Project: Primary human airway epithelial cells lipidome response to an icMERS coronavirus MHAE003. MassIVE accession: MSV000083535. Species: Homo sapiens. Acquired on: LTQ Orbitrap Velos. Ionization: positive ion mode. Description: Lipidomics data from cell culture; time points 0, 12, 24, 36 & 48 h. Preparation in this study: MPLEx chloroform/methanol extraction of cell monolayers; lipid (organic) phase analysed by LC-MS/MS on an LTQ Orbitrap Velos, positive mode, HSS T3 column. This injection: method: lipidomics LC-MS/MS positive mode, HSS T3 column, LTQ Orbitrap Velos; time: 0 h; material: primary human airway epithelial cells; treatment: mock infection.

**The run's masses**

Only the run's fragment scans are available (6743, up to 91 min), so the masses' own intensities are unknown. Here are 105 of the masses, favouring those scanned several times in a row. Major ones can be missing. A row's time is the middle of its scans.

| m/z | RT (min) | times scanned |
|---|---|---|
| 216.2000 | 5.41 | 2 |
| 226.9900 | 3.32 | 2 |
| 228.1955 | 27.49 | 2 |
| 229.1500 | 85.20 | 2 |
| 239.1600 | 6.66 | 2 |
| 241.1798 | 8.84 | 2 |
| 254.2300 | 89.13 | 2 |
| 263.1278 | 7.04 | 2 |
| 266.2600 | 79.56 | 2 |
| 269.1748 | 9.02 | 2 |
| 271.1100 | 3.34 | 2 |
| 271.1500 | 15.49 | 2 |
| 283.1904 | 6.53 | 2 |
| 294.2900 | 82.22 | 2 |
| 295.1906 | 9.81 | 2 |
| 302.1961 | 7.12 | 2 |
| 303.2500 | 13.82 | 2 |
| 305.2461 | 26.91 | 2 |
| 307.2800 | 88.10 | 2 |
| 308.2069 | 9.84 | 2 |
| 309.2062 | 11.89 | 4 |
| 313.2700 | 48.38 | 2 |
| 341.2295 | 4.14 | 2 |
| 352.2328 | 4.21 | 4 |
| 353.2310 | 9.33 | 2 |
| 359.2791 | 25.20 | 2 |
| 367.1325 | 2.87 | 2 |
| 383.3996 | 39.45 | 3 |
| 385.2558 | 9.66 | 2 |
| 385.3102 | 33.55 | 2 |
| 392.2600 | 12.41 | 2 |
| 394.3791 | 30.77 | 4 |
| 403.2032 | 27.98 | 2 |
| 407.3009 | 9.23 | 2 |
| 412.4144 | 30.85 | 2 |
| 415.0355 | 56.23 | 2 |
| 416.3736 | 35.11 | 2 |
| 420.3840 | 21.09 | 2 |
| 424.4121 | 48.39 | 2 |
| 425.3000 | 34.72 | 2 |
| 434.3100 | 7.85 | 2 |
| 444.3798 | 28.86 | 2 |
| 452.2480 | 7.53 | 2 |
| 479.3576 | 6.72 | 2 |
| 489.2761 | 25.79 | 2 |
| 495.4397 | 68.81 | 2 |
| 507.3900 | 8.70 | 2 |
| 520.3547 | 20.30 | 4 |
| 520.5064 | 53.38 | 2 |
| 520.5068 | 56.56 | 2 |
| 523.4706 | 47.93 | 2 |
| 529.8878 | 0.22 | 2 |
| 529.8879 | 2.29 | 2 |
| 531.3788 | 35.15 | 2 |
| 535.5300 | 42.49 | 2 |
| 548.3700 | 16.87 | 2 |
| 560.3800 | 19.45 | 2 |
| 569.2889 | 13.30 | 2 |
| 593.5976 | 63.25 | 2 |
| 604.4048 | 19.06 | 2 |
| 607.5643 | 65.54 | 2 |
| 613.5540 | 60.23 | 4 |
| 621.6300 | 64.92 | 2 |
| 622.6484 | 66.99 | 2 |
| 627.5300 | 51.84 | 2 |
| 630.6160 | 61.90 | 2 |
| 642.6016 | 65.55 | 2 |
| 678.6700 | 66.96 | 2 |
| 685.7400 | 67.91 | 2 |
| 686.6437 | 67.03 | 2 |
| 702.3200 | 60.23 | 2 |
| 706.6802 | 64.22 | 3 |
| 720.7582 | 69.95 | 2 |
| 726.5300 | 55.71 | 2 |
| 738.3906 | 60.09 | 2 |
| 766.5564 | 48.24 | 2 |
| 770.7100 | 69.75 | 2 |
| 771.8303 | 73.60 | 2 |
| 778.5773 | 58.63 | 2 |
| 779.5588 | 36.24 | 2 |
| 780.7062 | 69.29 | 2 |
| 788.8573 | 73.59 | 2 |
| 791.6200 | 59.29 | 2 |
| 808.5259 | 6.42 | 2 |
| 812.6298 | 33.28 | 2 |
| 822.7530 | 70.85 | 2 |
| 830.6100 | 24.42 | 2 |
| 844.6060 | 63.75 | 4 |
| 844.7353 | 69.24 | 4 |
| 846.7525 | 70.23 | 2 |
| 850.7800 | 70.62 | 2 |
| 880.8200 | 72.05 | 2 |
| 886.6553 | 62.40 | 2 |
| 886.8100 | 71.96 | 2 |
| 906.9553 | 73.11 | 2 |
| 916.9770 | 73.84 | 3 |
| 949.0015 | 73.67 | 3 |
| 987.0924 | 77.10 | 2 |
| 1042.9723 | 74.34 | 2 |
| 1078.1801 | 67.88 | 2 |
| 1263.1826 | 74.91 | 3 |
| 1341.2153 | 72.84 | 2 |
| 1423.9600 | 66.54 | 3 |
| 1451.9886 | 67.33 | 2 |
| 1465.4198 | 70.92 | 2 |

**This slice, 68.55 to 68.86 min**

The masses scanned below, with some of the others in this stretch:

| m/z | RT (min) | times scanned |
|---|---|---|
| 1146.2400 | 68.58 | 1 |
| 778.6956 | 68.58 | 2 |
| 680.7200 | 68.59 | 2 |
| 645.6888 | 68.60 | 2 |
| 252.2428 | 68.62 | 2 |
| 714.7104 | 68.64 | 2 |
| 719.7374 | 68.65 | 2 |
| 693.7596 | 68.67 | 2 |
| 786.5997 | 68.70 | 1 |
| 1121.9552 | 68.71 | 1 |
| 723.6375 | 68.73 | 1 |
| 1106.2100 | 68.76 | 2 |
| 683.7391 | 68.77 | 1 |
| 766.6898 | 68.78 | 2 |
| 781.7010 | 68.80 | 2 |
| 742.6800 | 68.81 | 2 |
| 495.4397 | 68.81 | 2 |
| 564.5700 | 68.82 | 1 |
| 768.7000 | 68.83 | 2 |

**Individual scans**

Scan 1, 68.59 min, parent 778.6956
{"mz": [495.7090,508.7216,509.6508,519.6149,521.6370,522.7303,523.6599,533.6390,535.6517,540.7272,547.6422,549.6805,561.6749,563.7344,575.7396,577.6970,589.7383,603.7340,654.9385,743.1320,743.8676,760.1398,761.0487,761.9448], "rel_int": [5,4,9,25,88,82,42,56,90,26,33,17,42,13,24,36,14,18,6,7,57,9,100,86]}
Ion formula C48H92NO6+; adduct and structure open. A better scan would help confirm this. Some main peaks are unassigned, so the spectrum may be mixed.

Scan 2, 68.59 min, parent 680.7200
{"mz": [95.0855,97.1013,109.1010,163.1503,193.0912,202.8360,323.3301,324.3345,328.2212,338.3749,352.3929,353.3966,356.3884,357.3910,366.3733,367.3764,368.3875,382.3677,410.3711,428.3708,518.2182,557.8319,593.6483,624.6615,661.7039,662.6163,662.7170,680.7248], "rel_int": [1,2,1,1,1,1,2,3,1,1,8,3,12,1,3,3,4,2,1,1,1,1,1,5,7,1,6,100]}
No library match. No confident formula. Losses from the precursor: C4H8 to 624.6615. By mass alone: 109.1010 C8H13+, 97.1013 C7H13+, 95.0855 C7H11+.

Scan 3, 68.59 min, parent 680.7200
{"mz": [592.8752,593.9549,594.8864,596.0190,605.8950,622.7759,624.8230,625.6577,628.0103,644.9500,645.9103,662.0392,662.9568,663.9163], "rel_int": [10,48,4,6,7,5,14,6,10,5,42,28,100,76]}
Likely inorganic or metal-containing ion. Confidence 0.65.

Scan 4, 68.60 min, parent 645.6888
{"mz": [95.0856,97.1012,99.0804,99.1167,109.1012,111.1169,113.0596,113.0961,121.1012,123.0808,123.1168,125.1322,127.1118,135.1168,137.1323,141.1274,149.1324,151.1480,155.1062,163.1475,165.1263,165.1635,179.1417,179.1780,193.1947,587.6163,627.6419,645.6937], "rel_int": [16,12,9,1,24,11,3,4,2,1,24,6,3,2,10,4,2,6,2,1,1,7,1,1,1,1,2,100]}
Best ion formula, uncertain: C45H89O+. Confidence 0.56.
Fragment ions:
  95.0856 = C7H11+
  97.1012 = C7H13+
  99.0804 = C6H11O+
  99.1167 = C7H15+
  109.1012 = C8H13+
  111.1169 = C8H15+
  113.0961 = C7H13O+
  121.1012 = C9H13+
  123.1168 = C9H15+
  125.1322 = C9H17+
  127.1118 = C8H15O+
  135.1168 = C10H15+
  137.1323 = C10H17+
  141.1274 = C9H17O+
  149.1324 = C11H17+
  151.1480 = C11H19+
  163.1475 = C12H19+
  165.1635 = C12H21+
  193.1947 = C14H25+
  645.6937 = precursor

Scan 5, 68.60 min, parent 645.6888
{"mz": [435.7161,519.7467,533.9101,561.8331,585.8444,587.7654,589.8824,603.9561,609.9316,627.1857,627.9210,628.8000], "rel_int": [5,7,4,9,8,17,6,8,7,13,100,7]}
Likely inorganic or metal-containing ion. Confidence 0.65.

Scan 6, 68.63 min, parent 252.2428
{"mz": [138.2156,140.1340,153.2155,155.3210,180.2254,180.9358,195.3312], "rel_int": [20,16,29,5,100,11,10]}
Ion formula C15H30N3+; adduct and structure open. A better scan would help confirm this. Some main peaks are unassigned, so the spectrum may be mixed.

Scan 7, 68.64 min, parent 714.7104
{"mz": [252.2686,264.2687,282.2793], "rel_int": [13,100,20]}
Tentatively the lipid Cer 48:2;O2 (C48H93NO3, [M+H-H2O]+). Confidence 0.61.
Fragment ions:
  252.2686 = C17H34N+
  264.2687 = C18H34N+
  282.2793 = C18H36NO+

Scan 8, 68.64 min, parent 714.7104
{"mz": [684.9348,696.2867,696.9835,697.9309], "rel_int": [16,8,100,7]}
Ion formula C48H92NO2+; adduct and structure open. A better scan would help confirm this. Some main peaks are unassigned, so the spectrum may be mixed.

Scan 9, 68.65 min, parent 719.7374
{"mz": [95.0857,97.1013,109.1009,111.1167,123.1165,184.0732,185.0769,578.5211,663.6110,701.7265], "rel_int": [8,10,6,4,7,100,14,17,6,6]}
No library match. No confident formula. By mass alone: 123.1165 C9H15+, 109.1009 C8H13+, 97.1013 C7H13+, 95.0857 C7H11+.

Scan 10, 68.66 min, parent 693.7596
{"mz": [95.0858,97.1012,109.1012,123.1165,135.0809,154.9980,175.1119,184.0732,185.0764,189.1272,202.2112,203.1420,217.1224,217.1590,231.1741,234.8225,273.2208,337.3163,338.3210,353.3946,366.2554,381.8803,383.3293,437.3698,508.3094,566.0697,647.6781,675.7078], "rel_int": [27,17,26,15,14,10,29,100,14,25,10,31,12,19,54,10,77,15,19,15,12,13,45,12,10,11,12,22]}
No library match. No confident formula. By mass alone: 135.0809 C9H11O+, 123.1165 C9H15+, 109.1012 C8H13+, 97.1012 C7H13+, 95.0858 C7H11+.

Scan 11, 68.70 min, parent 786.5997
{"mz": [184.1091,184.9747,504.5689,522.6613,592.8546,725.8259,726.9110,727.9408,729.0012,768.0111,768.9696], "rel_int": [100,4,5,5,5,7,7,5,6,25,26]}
Best ion formula, uncertain: C44H85NO8P+. Confidence 0.80. Likely class: Glycerophospholipids.
Fragment ions:
  184.1091 = C6H19NO3P+

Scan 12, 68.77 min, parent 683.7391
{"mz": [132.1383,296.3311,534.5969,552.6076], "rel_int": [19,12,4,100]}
Likely inorganic or metal-containing ion. Confidence 0.80.

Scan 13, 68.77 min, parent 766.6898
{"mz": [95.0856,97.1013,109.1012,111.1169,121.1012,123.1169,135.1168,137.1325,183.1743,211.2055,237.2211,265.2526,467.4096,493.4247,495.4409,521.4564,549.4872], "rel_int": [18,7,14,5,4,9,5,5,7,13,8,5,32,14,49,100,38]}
Level 3: TG 44:1 | C47H88O6 | [M+NH4]+.
Fragment ions:
  95.0856 = C7H11+
  97.1013 = C7H13+
  109.1012 = C8H13+
  111.1169 = C8H15+
  121.1012 = C9H13+
  123.1169 = C9H15+
  135.1168 = C10H15+
  137.1325 = C10H17+
  183.1743 = C12H23O+
  211.2055 = C14H27O+
  237.2211 = C16H29O+
  265.2526 = C18H33O+
  467.4096 = C29H55O4+
  493.4247 = C31H57O4+
  495.4409 = C31H59O4+
  521.4564 = C33H61O4+
  549.4872 = C35H65O4+

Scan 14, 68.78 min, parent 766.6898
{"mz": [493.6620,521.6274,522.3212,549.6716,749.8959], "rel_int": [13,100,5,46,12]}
Ion formula C47H92NO6+; adduct and structure open. A better scan would help confirm this.

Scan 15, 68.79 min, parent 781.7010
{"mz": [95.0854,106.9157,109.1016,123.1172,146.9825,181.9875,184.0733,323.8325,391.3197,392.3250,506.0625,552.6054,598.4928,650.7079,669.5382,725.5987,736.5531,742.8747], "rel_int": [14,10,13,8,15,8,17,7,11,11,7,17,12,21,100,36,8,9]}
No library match. No confident formula. By mass alone: 123.1172 C9H15+, 109.1016 C8H13+, 95.0854 C7H11+.

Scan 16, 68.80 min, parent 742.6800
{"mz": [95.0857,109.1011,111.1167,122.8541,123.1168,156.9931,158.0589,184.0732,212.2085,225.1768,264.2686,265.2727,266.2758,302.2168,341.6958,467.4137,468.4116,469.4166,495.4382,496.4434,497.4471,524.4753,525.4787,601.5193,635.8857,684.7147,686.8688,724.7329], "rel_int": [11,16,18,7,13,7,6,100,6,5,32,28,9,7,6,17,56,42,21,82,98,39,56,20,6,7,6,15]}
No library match. No confident formula. By mass alone: 123.1168 C9H15+, 111.1167 C8H15+, 109.1011 C8H13+, 95.0857 C7H11+.

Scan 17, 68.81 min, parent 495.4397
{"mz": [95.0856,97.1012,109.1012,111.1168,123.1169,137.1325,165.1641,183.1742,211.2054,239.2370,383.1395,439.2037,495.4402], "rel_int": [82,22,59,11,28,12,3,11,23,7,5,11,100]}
Best ion formula, uncertain: C31H59O4+.
Fragment ions:
  95.0856 = C7H11+
  97.1012 = C7H13+
  109.1012 = C8H13+
  111.1168 = C8H15+
  123.1169 = C9H15+
  137.1325 = C10H17+
  165.1641 = C12H21+
  183.1742 = C12H23O+
  211.2054 = C14H27O+
  239.2370 = C16H31O+
  495.4402 = precursor

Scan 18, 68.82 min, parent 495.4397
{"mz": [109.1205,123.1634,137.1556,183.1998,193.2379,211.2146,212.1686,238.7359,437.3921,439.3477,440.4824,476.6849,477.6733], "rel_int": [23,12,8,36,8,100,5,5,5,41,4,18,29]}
Ion formula C31H59O4+; adduct and structure open. A better scan would help confirm this.

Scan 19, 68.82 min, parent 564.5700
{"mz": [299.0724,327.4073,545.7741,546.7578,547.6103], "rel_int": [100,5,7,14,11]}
Best ion formula, uncertain: C37H74NO2+.

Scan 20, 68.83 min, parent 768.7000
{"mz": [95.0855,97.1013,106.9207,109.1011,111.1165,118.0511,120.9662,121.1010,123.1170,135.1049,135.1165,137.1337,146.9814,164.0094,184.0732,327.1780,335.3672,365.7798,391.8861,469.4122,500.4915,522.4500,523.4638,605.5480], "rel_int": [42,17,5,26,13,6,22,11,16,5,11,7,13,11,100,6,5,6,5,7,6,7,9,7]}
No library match. No confident formula. By mass alone: 135.1165 C10H15+, 123.1170 C9H15+, 121.1010 C9H13+, 111.1165 C8H15+, 109.1011 C8H13+, 97.1013 C7H13+, 95.0855 C7H11+.

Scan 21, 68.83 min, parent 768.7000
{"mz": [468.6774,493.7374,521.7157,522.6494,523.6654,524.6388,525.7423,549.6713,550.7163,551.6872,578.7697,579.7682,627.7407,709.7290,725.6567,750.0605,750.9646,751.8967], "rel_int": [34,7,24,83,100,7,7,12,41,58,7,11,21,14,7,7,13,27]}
Best ion formula, uncertain: C47H92NO6+. What was isolated is the M+2 isotope of that ion.

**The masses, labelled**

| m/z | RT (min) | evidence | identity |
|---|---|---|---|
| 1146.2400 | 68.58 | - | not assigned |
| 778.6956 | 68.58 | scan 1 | probably C48H92NO6+ (the spectrum may be mixed) |
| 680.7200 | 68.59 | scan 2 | not assigned |
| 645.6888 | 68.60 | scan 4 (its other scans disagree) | tentatively C45H89O+ |
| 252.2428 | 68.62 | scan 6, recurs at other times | probably C15H30N3+ (the spectrum may be mixed) (perhaps background, or a peak's tail) |
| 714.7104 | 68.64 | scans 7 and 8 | tentatively Cer 48:2;O2, C48H93NO3 [M+H-H2O]+ |
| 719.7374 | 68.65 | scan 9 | not assigned |
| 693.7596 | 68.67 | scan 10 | not assigned |
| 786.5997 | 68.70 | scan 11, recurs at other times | tentatively C44H85NO8P+ (perhaps background, or a peak's tail) |
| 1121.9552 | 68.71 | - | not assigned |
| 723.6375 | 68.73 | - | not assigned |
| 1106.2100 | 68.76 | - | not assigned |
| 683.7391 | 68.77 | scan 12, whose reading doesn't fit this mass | not assigned |
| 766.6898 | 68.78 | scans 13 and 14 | TG 44:1, C47H88O6 [M+NH4]+ |
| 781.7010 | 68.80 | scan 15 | not assigned |
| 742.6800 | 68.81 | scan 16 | not assigned |
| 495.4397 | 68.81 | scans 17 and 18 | tentatively C31H59O4+ |
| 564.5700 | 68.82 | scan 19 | tentatively C37H74NO2+ |
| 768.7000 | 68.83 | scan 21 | perhaps an isotope peak of C47H92NO6+ |